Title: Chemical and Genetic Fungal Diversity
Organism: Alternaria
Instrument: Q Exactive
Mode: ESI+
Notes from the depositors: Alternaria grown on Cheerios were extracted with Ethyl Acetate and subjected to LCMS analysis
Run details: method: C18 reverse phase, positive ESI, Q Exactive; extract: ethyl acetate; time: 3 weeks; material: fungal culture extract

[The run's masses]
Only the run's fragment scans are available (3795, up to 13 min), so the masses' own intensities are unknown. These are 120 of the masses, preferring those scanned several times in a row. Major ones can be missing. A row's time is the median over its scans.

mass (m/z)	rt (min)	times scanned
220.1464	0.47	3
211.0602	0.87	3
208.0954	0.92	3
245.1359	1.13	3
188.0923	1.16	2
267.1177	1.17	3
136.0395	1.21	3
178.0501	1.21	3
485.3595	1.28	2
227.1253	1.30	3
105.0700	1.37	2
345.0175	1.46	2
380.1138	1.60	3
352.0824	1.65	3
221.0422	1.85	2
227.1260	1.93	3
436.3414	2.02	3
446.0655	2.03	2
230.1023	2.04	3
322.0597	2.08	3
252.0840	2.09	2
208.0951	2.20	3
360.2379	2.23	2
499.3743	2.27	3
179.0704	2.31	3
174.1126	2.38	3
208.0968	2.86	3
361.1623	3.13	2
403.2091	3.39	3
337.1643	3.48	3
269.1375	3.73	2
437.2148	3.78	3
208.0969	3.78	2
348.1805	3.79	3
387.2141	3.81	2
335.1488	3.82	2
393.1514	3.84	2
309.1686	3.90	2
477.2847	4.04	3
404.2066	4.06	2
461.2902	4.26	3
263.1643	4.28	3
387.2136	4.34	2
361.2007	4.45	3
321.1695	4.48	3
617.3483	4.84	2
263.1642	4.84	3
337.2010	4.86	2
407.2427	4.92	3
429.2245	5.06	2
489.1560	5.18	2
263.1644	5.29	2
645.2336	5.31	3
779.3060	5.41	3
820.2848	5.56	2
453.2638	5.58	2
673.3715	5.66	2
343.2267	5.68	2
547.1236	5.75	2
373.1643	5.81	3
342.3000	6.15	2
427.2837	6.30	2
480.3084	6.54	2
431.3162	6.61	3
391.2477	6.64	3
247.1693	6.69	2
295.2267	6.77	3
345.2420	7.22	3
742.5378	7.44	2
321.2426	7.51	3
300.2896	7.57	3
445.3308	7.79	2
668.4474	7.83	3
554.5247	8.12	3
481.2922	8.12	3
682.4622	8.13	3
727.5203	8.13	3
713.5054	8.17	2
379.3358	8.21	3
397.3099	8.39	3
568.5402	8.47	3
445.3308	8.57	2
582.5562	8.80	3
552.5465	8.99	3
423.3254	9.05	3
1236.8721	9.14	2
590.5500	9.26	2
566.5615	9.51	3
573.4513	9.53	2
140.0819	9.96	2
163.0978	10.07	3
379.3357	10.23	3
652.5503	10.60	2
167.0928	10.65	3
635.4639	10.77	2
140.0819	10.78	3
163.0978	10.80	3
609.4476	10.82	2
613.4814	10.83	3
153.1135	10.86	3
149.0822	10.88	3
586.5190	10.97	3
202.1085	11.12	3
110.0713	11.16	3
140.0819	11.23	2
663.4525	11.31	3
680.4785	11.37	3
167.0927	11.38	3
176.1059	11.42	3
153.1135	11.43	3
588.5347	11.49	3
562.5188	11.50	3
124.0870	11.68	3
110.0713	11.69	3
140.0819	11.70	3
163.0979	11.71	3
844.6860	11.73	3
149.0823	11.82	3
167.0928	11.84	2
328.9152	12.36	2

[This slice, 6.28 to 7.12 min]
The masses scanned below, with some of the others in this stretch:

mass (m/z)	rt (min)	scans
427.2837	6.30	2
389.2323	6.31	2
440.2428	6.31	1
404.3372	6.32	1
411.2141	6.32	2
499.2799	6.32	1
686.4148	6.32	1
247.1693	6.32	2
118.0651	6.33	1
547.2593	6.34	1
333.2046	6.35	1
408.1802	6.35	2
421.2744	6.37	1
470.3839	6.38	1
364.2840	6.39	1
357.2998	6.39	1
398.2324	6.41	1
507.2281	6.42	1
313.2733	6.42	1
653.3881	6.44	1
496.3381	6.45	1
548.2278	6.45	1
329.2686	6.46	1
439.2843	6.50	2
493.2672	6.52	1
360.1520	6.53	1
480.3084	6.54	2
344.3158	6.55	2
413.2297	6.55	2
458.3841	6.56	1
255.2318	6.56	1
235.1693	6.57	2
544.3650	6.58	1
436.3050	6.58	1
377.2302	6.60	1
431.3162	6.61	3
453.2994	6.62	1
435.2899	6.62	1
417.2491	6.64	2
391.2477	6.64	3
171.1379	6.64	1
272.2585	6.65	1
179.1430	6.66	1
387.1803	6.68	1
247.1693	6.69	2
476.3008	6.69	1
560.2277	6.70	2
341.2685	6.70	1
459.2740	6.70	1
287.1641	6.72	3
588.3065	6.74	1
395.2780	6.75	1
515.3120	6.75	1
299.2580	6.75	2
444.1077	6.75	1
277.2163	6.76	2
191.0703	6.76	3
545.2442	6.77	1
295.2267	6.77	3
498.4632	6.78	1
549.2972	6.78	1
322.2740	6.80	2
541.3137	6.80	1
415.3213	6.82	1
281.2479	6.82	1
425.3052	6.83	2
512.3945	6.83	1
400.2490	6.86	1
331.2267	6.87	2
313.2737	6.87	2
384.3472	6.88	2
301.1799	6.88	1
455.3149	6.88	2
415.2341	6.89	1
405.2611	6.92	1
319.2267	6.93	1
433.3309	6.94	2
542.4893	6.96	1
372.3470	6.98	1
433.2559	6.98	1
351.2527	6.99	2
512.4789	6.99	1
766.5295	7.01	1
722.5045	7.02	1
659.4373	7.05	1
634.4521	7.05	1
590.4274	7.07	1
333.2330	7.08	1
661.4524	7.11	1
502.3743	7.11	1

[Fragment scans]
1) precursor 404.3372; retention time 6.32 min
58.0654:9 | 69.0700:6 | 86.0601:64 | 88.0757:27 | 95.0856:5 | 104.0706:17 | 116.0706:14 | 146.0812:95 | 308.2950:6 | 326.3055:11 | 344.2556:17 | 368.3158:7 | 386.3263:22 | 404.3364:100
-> The ion is C22H46NO5+.
Annotated peaks:
m/z 58.0654 C3H8N+
m/z 69.0700 C5H9+
m/z 86.0601 C4H8NO+
m/z 88.0757 C4H10NO+
m/z 95.0856 C7H11+
m/z 104.0706 C4H10NO2+
m/z 116.0706 C5H10NO2+
m/z 146.0812 C6H12NO3+
m/z 308.2950 C20H38NO+
m/z 326.3055 C20H40NO2+ loss of C2H6O3
m/z 368.3158 C22H42NO3+ loss of 2 H2O
m/z 386.3263 C22H44NO4+ loss of H2O
m/z 404.3364 precursor

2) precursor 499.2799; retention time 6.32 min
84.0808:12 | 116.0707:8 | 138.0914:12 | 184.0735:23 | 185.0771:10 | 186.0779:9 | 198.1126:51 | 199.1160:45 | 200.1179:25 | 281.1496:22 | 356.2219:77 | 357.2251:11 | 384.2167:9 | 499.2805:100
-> C28H39N2O6+; most likely C28H38N2O6 as [M+H]+. No structure assigned. Class: Carboxylic acids and derivatives.
Annotated peaks:
m/z 84.0808 C5H10N+
m/z 116.0707 C5H10NO2+
m/z 138.0914 C8H12NO+
m/z 186.0779 C11H10N2O+•
m/z 198.1126 C10H16NO3+
m/z 281.1496 C14H21N2O4+
m/z 356.2219 C22H30NO3+ loss of C6H9NO3
m/z 384.2167 C23H30NO4+ loss of C5H9NO2
m/z 499.2805 precursor

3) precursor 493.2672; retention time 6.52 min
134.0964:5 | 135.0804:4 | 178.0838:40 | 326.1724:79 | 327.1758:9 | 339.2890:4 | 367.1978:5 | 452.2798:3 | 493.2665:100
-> Small ions: 135.0804 C9H11O+, 134.0964 C9H12N+.

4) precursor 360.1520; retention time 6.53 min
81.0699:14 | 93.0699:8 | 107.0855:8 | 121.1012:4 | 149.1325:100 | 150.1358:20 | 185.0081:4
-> C20H23O6+; most likely C20H22O6 as [M+H]+. No structure assigned. The selected precursor is its M+1 isotope peak.

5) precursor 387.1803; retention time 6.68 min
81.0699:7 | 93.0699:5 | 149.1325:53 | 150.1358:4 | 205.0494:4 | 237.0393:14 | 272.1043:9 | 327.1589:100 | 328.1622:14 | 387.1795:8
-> Best ion formula, uncertain: C22H27O6+.
Annotated peaks:
m/z 81.0699 C6H9+
m/z 93.0699 C7H9+
m/z 149.1325 C11H17+
m/z 205.0494 C11H9O4+ loss of C11H18O2
m/z 237.0393 C11H9O6+ loss of C11H18
m/z 327.1589 C20H23O4+ loss of C2H4O2
m/z 387.1795 precursor

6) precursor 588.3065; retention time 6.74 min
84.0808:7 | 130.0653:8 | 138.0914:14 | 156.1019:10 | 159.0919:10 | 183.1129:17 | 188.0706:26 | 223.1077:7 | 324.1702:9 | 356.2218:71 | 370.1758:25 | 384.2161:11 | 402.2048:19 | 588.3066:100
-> Small ions: 159.0919 C10H11N2+, 156.1019 C8H14NO2+, 138.0914 C8H12NO+, 130.0653 C9H8N+, 84.0808 C5H10N+. Formula candidates: C34H42N3O6+ 0.32.

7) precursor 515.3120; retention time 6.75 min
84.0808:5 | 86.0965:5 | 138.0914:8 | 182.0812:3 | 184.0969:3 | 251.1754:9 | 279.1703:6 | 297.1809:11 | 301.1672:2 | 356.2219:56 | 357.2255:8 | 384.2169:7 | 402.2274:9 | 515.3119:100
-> C29H43N2O6+; most likely C29H42N2O6 as [M+H]+. No structure assigned.
Annotated peaks:
m/z 84.0808 C5H10N+
m/z 86.0965 C5H12N+
m/z 138.0914 C8H12NO+
m/z 182.0812 C9H12NO3+
m/z 184.0969 C9H14NO3+
m/z 251.1754 C14H23N2O2+
m/z 279.1703 C15H23N2O3+
m/z 297.1809 C15H25N2O4+
m/z 356.2219 C22H30NO3+ loss of C7H13NO3
m/z 384.2169 C23H30NO4+ loss of C6H13NO2
m/z 402.2274 C23H32NO5+ loss of C6H11NO
m/z 515.3119 precursor

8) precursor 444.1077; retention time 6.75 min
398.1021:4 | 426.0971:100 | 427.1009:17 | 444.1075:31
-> C25H18NO7+; most likely C25H17NO7 as [M+H]+. No structure assigned.
Chance of each structure for C25H17NO7 [M+H]+:
35% COc1ccc2c3c(n(-c4ccc(O)c(C(=O)O)c4)c(=O)c2c1OC)-c1ccccc1C3=O
65% not listed
Annotated peaks:
m/z 398.1021 C24H16NO5+ loss of CH2O2
m/z 426.0971 C25H16NO6+ loss of H2O
m/z 444.1075 precursor

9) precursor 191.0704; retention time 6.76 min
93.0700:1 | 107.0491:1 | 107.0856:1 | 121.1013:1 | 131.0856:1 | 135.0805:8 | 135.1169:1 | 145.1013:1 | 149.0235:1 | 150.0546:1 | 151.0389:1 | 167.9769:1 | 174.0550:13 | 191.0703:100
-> Probably not a sample metabolite as such: calcium adduct ion, CaC5H15N2O3+.

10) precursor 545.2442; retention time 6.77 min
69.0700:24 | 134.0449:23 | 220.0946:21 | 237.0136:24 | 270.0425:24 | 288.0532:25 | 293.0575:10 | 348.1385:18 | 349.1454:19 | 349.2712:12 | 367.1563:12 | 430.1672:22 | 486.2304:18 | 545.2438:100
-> Small ions: 69.0700 C5H9+.

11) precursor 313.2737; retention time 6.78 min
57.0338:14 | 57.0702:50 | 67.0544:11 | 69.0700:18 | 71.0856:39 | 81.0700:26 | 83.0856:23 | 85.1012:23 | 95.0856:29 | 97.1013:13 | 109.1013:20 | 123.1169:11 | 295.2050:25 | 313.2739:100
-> Tentatively the lipid MG 16:0 (C19H38O4, [M+H-H2O]+).
Annotated peaks:
m/z 57.0338 C3H5O+
m/z 57.0702 C4H9+
m/z 67.0544 C5H7+
m/z 69.0700 C5H9+
m/z 71.0856 C5H11+
m/z 81.0700 C6H9+
m/z 83.0856 C6H11+
m/z 85.1012 C6H13+
m/z 95.0856 C7H11+
m/z 97.1013 C7H13+
m/z 109.1013 C8H13+
m/z 123.1169 C9H15+ loss of C10H22O3
m/z 313.2739 precursor

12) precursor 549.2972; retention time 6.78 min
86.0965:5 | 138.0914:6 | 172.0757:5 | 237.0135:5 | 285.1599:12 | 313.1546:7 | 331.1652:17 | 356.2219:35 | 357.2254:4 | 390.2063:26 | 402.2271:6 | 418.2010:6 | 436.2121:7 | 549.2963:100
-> Small ions: 138.0914 C8H12NO+, 86.0965 C5H12N+. Formula candidates: C32H41N2O6+ 0.27.

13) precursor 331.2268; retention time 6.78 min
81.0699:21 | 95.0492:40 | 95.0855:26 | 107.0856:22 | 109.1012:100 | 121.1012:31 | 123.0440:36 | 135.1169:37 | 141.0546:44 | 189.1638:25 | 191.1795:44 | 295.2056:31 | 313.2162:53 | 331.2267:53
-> The ion is C21H31O3+. Class: Prenol lipids.
Annotated peaks:
m/z 81.0699 C6H9+
m/z 95.0492 C6H7O+
m/z 95.0855 C7H11+
m/z 107.0856 C8H11+
m/z 109.1012 C8H13+
m/z 123.0440 C7H7O2+
m/z 135.1169 C10H15+ loss of C11H16O3
m/z 141.0546 C7H9O3+ loss of C14H22
m/z 189.1638 C14H21+ loss of C7H10O3
m/z 191.1795 C14H23+ loss of C7H8O3
m/z 295.2056 C21H27O+ loss of 2 H2O
m/z 313.2162 C21H29O2+ loss of H2O
m/z 331.2267 precursor

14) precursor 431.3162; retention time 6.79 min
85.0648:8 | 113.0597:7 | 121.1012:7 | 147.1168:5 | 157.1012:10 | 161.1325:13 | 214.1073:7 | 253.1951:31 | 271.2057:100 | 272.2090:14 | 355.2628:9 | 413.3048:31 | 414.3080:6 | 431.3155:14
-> The ion is C27H43O4+.
Annotated peaks:
m/z 85.0648 C5H9O+
m/z 113.0597 C6H9O2+
m/z 147.1168 C11H15+
m/z 157.1012 C12H13+
m/z 161.1325 C12H17+
m/z 253.1951 C19H25+ loss of C8H18O4
m/z 271.2057 C19H27O+ loss of C8H16O3
m/z 355.2628 C24H35O2+ loss of C3H8O2
m/z 413.3048 C27H41O3+ loss of H2O
m/z 431.3155 precursor

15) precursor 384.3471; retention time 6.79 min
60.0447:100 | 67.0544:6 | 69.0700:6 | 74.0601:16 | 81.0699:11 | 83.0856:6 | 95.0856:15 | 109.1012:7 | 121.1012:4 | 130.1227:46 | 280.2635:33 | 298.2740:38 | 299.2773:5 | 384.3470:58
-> Tentatively the lipid Cer 23:1;O2 (C23H45NO3, [M+H]+).
Annotated peaks:
m/z 60.0447 C2H6NO+
m/z 67.0544 C5H7+
m/z 69.0700 C5H9+
m/z 74.0601 C3H8NO+
m/z 81.0699 C6H9+
m/z 83.0856 C6H11+
m/z 95.0856 C7H11+
m/z 109.1012 C8H13+
m/z 130.1227 C7H16NO+
m/z 280.2635 C18H34NO+ loss of C5H12O2
m/z 298.2740 C18H36NO2+ loss of C5H10O
m/z 384.3470 precursor

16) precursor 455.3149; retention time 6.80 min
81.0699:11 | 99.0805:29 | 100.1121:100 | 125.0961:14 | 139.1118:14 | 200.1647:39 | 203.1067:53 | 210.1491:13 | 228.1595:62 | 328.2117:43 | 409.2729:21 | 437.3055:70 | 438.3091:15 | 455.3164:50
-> Best ion formula, uncertain: C29H43O4+. A better scan would help confirm this.

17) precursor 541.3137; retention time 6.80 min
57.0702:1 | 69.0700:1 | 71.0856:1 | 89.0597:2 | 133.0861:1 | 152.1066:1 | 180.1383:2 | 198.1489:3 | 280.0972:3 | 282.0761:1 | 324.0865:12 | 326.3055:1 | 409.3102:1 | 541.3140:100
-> The ion is C30H46NaO7+. A better scan would help confirm this.

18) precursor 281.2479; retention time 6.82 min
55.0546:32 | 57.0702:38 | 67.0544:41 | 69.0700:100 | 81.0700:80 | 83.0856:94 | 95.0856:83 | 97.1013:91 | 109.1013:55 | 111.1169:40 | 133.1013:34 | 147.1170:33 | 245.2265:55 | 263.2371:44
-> The ion is C18H33O2+.
Annotated peaks:
m/z 55.0546 C4H7+
m/z 57.0702 C4H9+
m/z 67.0544 C5H7+
m/z 69.0700 C5H9+
m/z 81.0700 C6H9+
m/z 83.0856 C6H11+ loss of C12H22O2
m/z 95.0856 C7H11+ loss of C11H22O2
m/z 97.1013 C7H13+ loss of C11H20O2
m/z 109.1013 C8H13+ loss of C10H20O2
m/z 111.1169 C8H15+ loss of C10H18O2
m/z 133.1013 C10H13+
m/z 147.1170 C11H15+
m/z 245.2265 C18H29+ loss of 2 H2O
m/z 263.2371 C18H31O+ loss of H2O

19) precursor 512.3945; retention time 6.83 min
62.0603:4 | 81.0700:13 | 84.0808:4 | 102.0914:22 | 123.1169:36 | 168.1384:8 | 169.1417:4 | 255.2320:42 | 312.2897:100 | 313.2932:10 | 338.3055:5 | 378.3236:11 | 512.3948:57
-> C29H54NO6+; most likely C29H53NO6 as [M+H]+. No structure assigned.
Chance of each structure for C29H53NO6 [M+H]+:
17% CCCCCCCCCCCCCC(=O)OCCN1C(C)(C)CC(OC(=O)CCC(=O)O)CC1(C)C (in silico)
83% not listed
Annotated peaks:
m/z 62.0603 C2H8NO+
m/z 81.0700 C6H9+
m/z 84.0808 C5H10N+
m/z 102.0914 C5H12NO+
m/z 123.1169 C9H15+
m/z 168.1384 C10H18NO+
m/z 255.2320 C16H31O2+
m/z 312.2897 C19H38NO2+
m/z 338.3055 C21H40NO2+ loss of C8H14O4
m/z 512.3948 precursor

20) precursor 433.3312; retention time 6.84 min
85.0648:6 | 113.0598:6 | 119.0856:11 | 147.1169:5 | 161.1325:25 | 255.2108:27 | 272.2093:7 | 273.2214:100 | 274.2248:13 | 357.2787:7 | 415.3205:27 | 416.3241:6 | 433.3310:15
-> C27H45O4+; most likely C27H44O4 as [M+H]+. No structure assigned.
Annotated peaks:
m/z 85.0648 C5H9O+
m/z 113.0598 C6H9O2+
m/z 119.0856 C9H11+
m/z 147.1169 C11H15+
m/z 161.1325 C12H17+
m/z 255.2108 C19H27+ loss of C8H18O4
m/z 273.2214 C19H29O+ loss of C8H16O3
m/z 357.2787 C24H37O2+ loss of C3H8O2
m/z 415.3205 C27H43O3+ loss of H2O
m/z 433.3310 precursor

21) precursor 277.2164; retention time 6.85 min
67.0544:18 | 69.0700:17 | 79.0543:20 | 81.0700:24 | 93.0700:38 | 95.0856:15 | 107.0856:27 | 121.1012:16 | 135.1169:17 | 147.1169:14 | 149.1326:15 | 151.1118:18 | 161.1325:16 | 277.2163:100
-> The ion is C18H29O2+.
Annotated peaks:
m/z 67.0544 C5H7+
m/z 69.0700 C5H9+
m/z 79.0543 C6H7+ loss of C12H22O2
m/z 81.0700 C6H9+ loss of C12H20O2
m/z 93.0700 C7H9+ loss of C11H20O2
m/z 95.0856 C7H11+ loss of C11H18O2
m/z 107.0856 C8H11+ loss of C10H18O2
m/z 135.1169 C10H15+ loss of C8H14O2
m/z 147.1169 C11H15+ loss of C7H14O2
m/z 149.1326 C11H17+ loss of C7H12O2
m/z 151.1118 C10H15O+ loss of C8H14O
m/z 161.1325 C12H17+ loss of C6H12O2
m/z 277.2163 precursor

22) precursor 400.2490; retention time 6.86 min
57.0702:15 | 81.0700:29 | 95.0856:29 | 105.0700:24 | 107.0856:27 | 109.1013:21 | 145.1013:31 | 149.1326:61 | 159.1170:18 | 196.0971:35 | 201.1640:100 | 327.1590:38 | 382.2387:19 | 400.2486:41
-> [M+H]+ of C24H33NO4. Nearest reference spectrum Altersetin, CC=CC=CC1C=CC2CC(C)CCC2C1(C)C(O)=C1C(=O)C(C(C)O)N=C1O; the fit is partial, so an isomer is as likely. Ambiguous: CC=CC=CC1C=CC2CC(C)CCC2C1(C)C(=O)c1c(O)[nH]c(C(C)O)c1O fits too.
Annotated peaks:
m/z 81.0700 C6H9+
m/z 95.0856 C7H11+
m/z 105.0700 C8H9+
m/z 107.0856 C8H11+
m/z 109.1013 C8H13+
m/z 145.1013 C11H13+
m/z 159.1170 C12H15+
m/z 196.0971 C10H14NO3+
m/z 201.1640 C15H21+ loss of C9H13NO4
m/z 382.2387 C24H32NO3+ loss of H2O
m/z 400.2486 precursor

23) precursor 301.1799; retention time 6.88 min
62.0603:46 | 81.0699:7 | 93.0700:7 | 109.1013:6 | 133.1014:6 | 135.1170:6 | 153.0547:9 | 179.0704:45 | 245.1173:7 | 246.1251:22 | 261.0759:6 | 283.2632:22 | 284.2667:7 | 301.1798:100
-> C19H25O3+; most likely C19H24O3 as [M+H]+. No structure assigned.
Annotated peaks:
m/z 81.0699 C6H9+
m/z 93.0700 C7H9+
m/z 109.1013 C8H13+ loss of C11H12O3
m/z 133.1014 C10H13+ loss of C9H12O3
m/z 135.1170 C10H15+ loss of C9H10O3
m/z 153.0547 C8H9O3+ loss of C11H16
m/z 179.0704 C10H11O3+ loss of C9H14
m/z 245.1173 C15H17O3+ loss of C4H8
m/z 246.1251 C15H18O3+•
m/z 301.1798 precursor

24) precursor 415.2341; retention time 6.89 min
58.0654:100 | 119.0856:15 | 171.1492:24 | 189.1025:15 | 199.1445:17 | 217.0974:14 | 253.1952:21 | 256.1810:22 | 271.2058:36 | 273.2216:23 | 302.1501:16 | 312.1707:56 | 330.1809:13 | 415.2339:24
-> [M+H]+ of C22H30N4O4: Tentoxin, CC(C)CC1NC(=O)C(C)N(C)C(=O)CNC(=O)C(=Cc2ccccc2)N(C)C1=O, or an isomer much like it.
Chance of each structure for C22H30N4O4 [M+H]+:
41% Tentoxin, CC(C)CC1NC(=O)C(C)N(C)C(=O)CNC(=O)C(=Cc2ccccc2)N(C)C1=O
5% CC(C)CC1NC(=O)C(=Cc2ccccc2)N(C)C(=O)CNC(=O)C(C)N(C)C1=O
4% CCCCC1NC(=O)C(C)N(C)C(=O)CNC(=O)C(=Cc2ccccc2)N(C)C1=O
4% CC(C)CC1NC(=O)CNC(=O)C(=Cc2ccccc2)N(C)C(=O)C(C)N(C)C1=O
46% not listed
Annotated peaks:
m/z 58.0654 C3H8N+
m/z 119.0856 C9H11+
m/z 171.1492 C9H19N2O+
m/z 189.1025 C11H13N2O+
m/z 199.1445 C10H19N2O2+
m/z 217.0974 C12H13N2O2+ loss of C10H18N2O2
m/z 253.1952 C19H25+ loss of C3H6N4O4
m/z 256.1810 C16H22N3+ loss of C6H9NO4
m/z 271.2058 C19H27O+ loss of C3H4N4O3
m/z 273.2216 C19H29O+ loss of C3H2N4O3
m/z 302.1501 C16H20N3O3+ loss of C6H11NO
m/z 312.1707 C18H22N3O2+ loss of C4H9NO2
m/z 330.1809 C18H24N3O3+ loss of C4H7NO
m/z 415.2339 precursor

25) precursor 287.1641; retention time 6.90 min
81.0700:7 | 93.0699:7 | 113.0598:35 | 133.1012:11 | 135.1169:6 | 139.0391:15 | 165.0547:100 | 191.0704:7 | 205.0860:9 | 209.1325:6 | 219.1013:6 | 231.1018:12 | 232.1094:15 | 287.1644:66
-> The ion is C18H23O3+.
Annotated peaks:
m/z 81.0700 C6H9+
m/z 93.0699 C7H9+ loss of C11H14O3
m/z 113.0598 C6H9O2+ loss of C12H14O
m/z 133.1012 C10H13+ loss of C8H10O3
m/z 135.1169 C10H15+ loss of C8H8O3
m/z 139.0391 C7H7O3+ loss of C11H16
m/z 165.0547 C9H9O3+ loss of C9H14
m/z 191.0704 C11H11O3+ loss of C7H12
m/z 205.0860 C12H13O3+ loss of C6H10
m/z 209.1325 C16H17+ loss of C2H6O3
m/z 219.1013 C13H15O3+ loss of C5H8
m/z 231.1018 C14H15O3+ loss of C4H8
m/z 232.1094 C14H16O3+•
m/z 287.1644 precursor

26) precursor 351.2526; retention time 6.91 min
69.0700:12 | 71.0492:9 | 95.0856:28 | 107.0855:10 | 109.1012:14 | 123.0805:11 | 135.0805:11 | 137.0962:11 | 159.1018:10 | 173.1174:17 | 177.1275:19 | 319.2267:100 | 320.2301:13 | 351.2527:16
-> C21H35O4+; most likely C21H34O4 as [M+H]+. No structure assigned.
Annotated peaks:
m/z 69.0700 C5H9+
m/z 71.0492 C4H7O+
m/z 95.0856 C7H11+
m/z 107.0855 C8H11+
m/z 109.1012 C8H13+
m/z 123.0805 C8H11O+
m/z 135.0805 C9H11O+
m/z 137.0962 C9H13O+
m/z 159.1018 C8H15O3+ loss of C13H20O
m/z 173.1174 C9H17O3+ loss of C12H18O
m/z 177.1275 C12H17O+ loss of C9H18O3
m/z 319.2267 C20H31O3+ loss of CH4O
m/z 351.2527 precursor

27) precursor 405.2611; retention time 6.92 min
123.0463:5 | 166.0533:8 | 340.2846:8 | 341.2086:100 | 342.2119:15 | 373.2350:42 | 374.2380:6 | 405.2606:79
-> C22H38NaO5+; most likely C22H38O5 as [M+Na]+. No structure assigned. A better scan would help confirm this.
Chance of each structure for C22H38O5 [M+Na]+:
11% CCCCCC(C=CC1C(OC)CC(O)C1CC=CCCCC(=O)O)OC
6% COC1(C=CCCCCCCO)CCCC1(CC=CCCCC(=O)O)OC
3% COC1CCC(CC=CCCCC(=O)O)(OC)C1C=CCCCCCCO
80% not listed
Annotated peaks:
m/z 373.2350 C21H34NaO4+ loss of CH4O
m/z 405.2606 precursor

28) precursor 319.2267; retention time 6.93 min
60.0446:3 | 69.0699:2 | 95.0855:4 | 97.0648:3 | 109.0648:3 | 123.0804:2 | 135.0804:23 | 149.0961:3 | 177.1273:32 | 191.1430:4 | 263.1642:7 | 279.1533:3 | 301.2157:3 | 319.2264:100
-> C20H31O3+; most likely C20H30O3 as [M+H]+. No structure assigned.
Annotated peaks:
m/z 69.0699 C5H9+
m/z 95.0855 C7H11+
m/z 97.0648 C6H9O+
m/z 109.0648 C7H9O+
m/z 123.0804 C8H11O+ loss of C12H20O2
m/z 135.0804 C9H11O+ loss of C11H20O2
m/z 149.0961 C10H13O+ loss of C10H18O2
m/z 177.1273 C12H17O+ loss of C8H14O2
m/z 191.1430 C13H19O+ loss of C7H12O2
m/z 263.1642 C16H23O3+ loss of C4H8
m/z 301.2157 C20H29O2+ loss of H2O
m/z 319.2264 precursor

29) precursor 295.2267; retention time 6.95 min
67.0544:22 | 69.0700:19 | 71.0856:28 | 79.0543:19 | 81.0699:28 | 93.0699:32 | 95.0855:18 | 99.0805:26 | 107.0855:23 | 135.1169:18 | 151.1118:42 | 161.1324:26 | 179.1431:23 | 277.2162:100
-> Tentatively the lipid FA 18:3;O (C18H30O3, [M+H]+).
Annotated peaks:
m/z 67.0544 C5H7+
m/z 69.0700 C5H9+
m/z 71.0856 C5H11+
m/z 79.0543 C6H7+
m/z 81.0699 C6H9+
m/z 93.0699 C7H9+
m/z 95.0855 C7H11+
m/z 99.0805 C6H11O+ loss of C12H20O2
m/z 107.0855 C8H11+ loss of C10H20O3
m/z 135.1169 C10H15+ loss of C8H16O3
m/z 151.1118 C10H15O+ loss of C8H16O2
m/z 161.1324 C12H17+ loss of C6H14O3
m/z 179.1431 C12H19O+ loss of C6H12O2
m/z 277.2162 C18H29O2+ loss of H2O

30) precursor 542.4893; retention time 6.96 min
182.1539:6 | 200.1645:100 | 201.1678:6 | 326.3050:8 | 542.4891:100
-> Best ion formula, uncertain: C31H64N3O4+.
Annotated peaks:
m/z 182.1539 C11H20NO+
m/z 200.1645 C11H22NO2+
m/z 326.3050 C20H40NO2+
m/z 542.4891 precursor

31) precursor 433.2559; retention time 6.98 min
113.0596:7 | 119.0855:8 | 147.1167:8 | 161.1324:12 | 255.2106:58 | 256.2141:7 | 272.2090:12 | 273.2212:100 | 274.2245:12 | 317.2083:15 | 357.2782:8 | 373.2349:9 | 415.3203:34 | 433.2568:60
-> C23H38NaO6+; most likely C23H38O6 as [M+Na]+. No structure assigned. A better scan would help confirm this.
Annotated peaks:
m/z 113.0596 C6H9O2+
m/z 119.0855 C9H11+
m/z 147.1167 C11H15+
m/z 161.1324 C12H17+
m/z 255.2106 C19H27+
m/z 273.2212 C19H29O+ loss of C4H9NaO5
m/z 317.2083 C18H30NaO3+ loss of C5H8O3
m/z 373.2349 C21H34NaO4+ loss of C2H4O2
m/z 433.2568 precursor

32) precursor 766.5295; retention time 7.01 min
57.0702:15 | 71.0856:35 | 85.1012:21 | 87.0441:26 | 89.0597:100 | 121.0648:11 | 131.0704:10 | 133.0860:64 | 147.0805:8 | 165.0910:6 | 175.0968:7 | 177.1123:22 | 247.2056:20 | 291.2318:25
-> [M+NH4]+ of C39H72O13; a weak lead is CCCCCCCCCc1ccc(OCCOCCOCCOCCOCCOCCOCCOCCOCCOCCOCCOCCO)cc1 or something close to it. Class: Phenol ethers.
Chance of each structure for C39H72O13 [M+NH4]+:
34% CCCCCCCCCc1ccc(OCCOCCOCCOCCOCCOCCOCCOCCOCCOCCOCCOCCO)cc1
10% CCCCCCC(C)(C)c1ccc(OCCOCCOCCOCCOCCOCCOCCOCCOCCOCCOCCOCCO)cc1
6% CCC(C)CCC(CC)c1ccc(OCCOCCOCCOCCOCCOCCOCCOCCOCCOCCOCCOCCO)cc1
3% CCCCC(CCCC)c1ccc(OCCOCCOCCOCCOCCOCCOCCOCCOCCOCCOCCOCCO)cc1
47% not listed
Annotated peaks:
m/z 57.0702 C4H9+
m/z 71.0856 C5H11+
m/z 85.1012 C6H13+
m/z 87.0441 C4H7O2+
m/z 89.0597 C4H9O2+
m/z 121.0648 C8H9O+
m/z 131.0704 C6H11O3+
m/z 133.0860 C6H13O3+
m/z 147.0805 C10H11O+
m/z 165.0910 C10H13O2+
m/z 175.0968 C8H15O4+
m/z 177.1123 C8H17O4+
m/z 247.2056 C17H27O+
m/z 291.2318 C19H31O2+

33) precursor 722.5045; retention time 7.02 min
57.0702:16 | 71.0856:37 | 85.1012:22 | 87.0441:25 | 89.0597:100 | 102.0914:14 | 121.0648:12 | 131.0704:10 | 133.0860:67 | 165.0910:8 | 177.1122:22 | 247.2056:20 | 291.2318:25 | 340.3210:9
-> [M+NH4]+ of C37H68O12; a weak lead is CCCCCCCCCc1ccc(OCCOCCOCCOCCOCCOCCOCCOCCOCCOCCOCCO)cc1 or something close to it.
Chance of each structure for C37H68O12 [M+NH4]+:
37% CCCCCCCCCc1ccc(OCCOCCOCCOCCOCCOCCOCCOCCOCCOCCOCCO)cc1
11% CCCCCCC(C)(C)c1ccc(OCCOCCOCCOCCOCCOCCOCCOCCOCCOCCOCCO)cc1
6% CCC(C)CCC(CC)c1ccc(OCCOCCOCCOCCOCCOCCOCCOCCOCCOCCOCCO)cc1
46% not listed
Annotated peaks:
m/z 57.0702 C4H9+
m/z 71.0856 C5H11+
m/z 85.1012 C6H13+
m/z 87.0441 C4H7O2+
m/z 89.0597 C4H9O2+
m/z 121.0648 C8H9O+
m/z 131.0704 C6H11O3+
m/z 133.0860 C6H13O3+
m/z 165.0910 C10H13O2+
m/z 177.1122 C8H17O4+
m/z 247.2056 C17H27O+
m/z 291.2318 C19H31O2+
m/z 340.3210 C21H42NO2+

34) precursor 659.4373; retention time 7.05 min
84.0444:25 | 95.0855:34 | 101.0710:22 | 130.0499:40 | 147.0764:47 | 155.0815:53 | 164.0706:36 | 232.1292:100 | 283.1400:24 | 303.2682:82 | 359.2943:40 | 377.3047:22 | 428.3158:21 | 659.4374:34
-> [M+H]+ of C36H58N4O7; a weak lead is Fusaristatin A, C=C1NC(=O)C(C)C(CCC(C)C(=O)C=CC(C)=CCCC(C)CCCCCC)OC(=O)C(CCC(N)=O)NC(=O)C(C)CNC1=O or something close to it.
Annotated peaks:
m/z 84.0444 C4H6NO+
m/z 95.0855 C7H11+
m/z 101.0710 C4H9N2O+
m/z 130.0499 C5H8NO3+
m/z 147.0764 C5H11N2O3+
m/z 155.0815 C7H11N2O2+
m/z 164.0706 C9H10NO2+
m/z 232.1292 C9H18N3O4+
m/z 283.1400 C12H19N4O4+
m/z 303.2682 C21H35O+
m/z 359.2943 C24H39O2+
m/z 377.3047 C24H41O3+
m/z 428.3158 C27H42NO3+
m/z 659.4374 precursor

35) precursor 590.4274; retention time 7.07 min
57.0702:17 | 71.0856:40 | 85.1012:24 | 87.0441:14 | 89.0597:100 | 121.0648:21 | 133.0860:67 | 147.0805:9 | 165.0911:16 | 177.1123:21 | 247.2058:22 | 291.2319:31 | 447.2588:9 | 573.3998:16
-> [M+NH4]+ of C31H56O9; a weak lead is CCCCCCCCCc1ccc(OCCOCCOCCOCCOCCOCCOCCOCCO)cc1 or something close to it. Class: Phenol ethers.
Chance of each structure for C31H56O9 [M+NH4]+:
30% CCCCCCCCCc1ccc(OCCOCCOCCOCCOCCOCCOCCOCCO)cc1
20% CCCCCCC(C)(C)c1ccc(OCCOCCOCCOCCOCCOCCOCCOCCO)cc1
50% not listed
Annotated peaks:
m/z 57.0702 C4H9+
m/z 71.0856 C5H11+
m/z 85.1012 C6H13+
m/z 87.0441 C4H7O2+
m/z 121.0648 C8H9O+
m/z 147.0805 C10H11O+
m/z 165.0911 C10H13O2+
m/z 247.2058 C17H27O+
m/z 291.2319 C19H31O2+
m/z 447.2588 C22H39O9+ loss of C9H21N
m/z 573.3998 C31H57O9+ loss of NH3

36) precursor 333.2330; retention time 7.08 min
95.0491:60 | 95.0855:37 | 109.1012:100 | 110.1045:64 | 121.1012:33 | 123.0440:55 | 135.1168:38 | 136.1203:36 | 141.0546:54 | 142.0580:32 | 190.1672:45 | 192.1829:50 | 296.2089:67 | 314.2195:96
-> Small ions: 135.1168 C10H15+, 123.0440 C7H7O2+, 109.1012 C8H13+, 95.0855 C7H11+, 95.0491 C6H7O+.

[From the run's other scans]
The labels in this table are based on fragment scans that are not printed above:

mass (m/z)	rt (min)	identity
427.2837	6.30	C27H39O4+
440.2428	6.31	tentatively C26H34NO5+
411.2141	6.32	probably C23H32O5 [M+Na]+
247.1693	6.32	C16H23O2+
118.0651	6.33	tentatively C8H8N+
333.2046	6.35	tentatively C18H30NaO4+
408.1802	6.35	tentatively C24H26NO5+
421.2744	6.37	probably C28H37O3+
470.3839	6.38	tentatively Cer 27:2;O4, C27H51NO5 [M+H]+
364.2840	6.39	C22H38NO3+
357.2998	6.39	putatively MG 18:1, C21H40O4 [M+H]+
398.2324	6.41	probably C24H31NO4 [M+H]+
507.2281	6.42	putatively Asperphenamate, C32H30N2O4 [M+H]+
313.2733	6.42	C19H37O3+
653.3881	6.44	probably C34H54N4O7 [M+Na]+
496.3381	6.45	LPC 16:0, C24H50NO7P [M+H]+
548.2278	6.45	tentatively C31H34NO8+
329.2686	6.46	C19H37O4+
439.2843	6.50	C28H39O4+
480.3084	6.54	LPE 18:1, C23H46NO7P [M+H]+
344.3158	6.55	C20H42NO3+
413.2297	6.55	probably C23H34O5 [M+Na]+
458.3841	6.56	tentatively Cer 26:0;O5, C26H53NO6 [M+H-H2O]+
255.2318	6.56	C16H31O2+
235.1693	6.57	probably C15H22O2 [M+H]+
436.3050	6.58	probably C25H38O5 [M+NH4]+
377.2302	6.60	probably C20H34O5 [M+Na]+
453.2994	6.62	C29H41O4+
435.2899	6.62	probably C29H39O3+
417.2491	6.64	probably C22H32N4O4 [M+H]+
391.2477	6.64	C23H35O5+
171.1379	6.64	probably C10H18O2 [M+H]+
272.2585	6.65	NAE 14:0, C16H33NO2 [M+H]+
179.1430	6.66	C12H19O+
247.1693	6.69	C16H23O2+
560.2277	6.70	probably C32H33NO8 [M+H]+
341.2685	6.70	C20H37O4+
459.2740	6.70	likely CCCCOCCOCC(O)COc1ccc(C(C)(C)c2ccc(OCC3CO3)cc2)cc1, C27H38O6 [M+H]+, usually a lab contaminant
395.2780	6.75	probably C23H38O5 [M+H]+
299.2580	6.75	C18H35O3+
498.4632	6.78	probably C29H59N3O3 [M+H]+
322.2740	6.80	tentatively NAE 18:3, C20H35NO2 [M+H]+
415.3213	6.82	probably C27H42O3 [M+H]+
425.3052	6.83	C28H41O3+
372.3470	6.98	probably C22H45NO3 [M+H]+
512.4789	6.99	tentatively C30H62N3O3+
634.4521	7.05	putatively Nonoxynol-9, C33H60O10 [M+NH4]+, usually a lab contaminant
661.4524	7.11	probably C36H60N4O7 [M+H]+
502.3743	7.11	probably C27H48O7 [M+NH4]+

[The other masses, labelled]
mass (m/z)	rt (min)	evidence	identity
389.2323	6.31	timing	probably [M+H]+ of the molecule that gives 411.2141 (C23H32O5)
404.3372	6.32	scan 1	C22H46NO5+
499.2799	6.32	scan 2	probably C28H38N2O6 [M+H]+
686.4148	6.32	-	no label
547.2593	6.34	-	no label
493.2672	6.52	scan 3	no label
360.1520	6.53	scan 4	perhaps an isotope peak of C20H23O6+
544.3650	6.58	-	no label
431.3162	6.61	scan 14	C27H43O4+
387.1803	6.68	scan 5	tentatively C22H27O6+
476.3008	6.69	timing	probably [M+NH4]+ of the molecule that gives 459.2740 (C27H38O6), usually a lab contaminant
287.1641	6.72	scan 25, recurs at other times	C18H23O3+ (perhaps background, or a peak's tail)
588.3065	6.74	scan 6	no label
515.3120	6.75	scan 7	probably C29H42N2O6 [M+H]+
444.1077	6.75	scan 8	probably C25H17NO7 [M+H]+
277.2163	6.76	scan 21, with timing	probably [M+H-H2O]+ of the molecule that gives 295.2267 (tentatively FA 18:3;O)
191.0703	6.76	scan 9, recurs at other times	probably a calcium adduct ion (perhaps background, or a peak's tail)
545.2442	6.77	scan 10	no label
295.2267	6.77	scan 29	tentatively FA 18:3;O, C18H30O3 [M+H]+
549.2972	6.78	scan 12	no label
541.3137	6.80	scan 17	probably C30H46NaO7+
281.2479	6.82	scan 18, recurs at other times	C18H33O2+ (perhaps background, or a peak's tail)
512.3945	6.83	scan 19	probably C29H53NO6 [M+H]+
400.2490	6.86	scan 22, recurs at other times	tentatively Altersetin or an isomer, C24H33NO4 [M+H]+ (perhaps background, or a peak's tail)
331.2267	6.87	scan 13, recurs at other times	C21H31O3+ (perhaps background, or a peak's tail)
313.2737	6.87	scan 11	tentatively MG 16:0, C19H38O4 [M+H-H2O]+
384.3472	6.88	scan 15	tentatively Cer 23:1;O2, C23H45NO3 [M+H]+
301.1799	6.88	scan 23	probably C19H24O3 [M+H]+
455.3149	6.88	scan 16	tentatively C29H43O4+
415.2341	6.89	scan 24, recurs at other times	Tentoxin or an isomer, C22H30N4O4 [M+H]+ (perhaps background, or a peak's tail)
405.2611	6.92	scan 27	probably C22H38O5 [M+Na]+
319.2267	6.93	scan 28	probably C20H30O3 [M+H]+
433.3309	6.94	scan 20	probably C27H44O4 [M+H]+
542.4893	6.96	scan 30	tentatively C31H64N3O4+
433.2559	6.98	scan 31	probably C23H38O6 [M+Na]+
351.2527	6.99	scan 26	probably C21H34O4 [M+H]+
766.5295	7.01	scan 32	tentatively CCCCCCCCCc1ccc(OCCOCCOCCOCCOCCOCCOCCOCCOCCOCCOCCOCCO)cc1 or an isomer, C39H72O13 [M+NH4]+, usually a lab contaminant
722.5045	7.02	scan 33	tentatively CCCCCCCCCc1ccc(OCCOCCOCCOCCOCCOCCOCCOCCOCCOCCOCCO)cc1 or an isomer, C37H68O12 [M+NH4]+, usually a lab contaminant
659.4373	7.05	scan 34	tentatively Fusaristatin A or an isomer, C36H58N4O7 [M+H]+
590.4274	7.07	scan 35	tentatively CCCCCCCCCc1ccc(OCCOCCOCCOCCOCCOCCOCCOCCO)cc1 or an isomer, C31H56O9 [M+NH4]+, usually a lab contaminant
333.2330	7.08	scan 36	no label

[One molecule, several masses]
- At 6.32 min, 2 masses probably come from one molecule, C23H32O5: 411.2141 [M+Na]+ and 389.2323 [M+H]+.
- At 6.70 min, 2 masses probably come from one molecule, likely CCCCOCCOCC(O)COc1ccc(C(C)(C)c2ccc(OCC3CO3)cc2)cc1 (C27H38O6), usually a lab contaminant: 459.2740 [M+H]+ and 476.3008 [M+NH4]+.
- At 6.77 min, 2 masses probably come from one molecule, tentatively FA 18:3;O (C18H30O3): 295.2267 [M+H]+ and 277.2163 [M+H-H2O]+.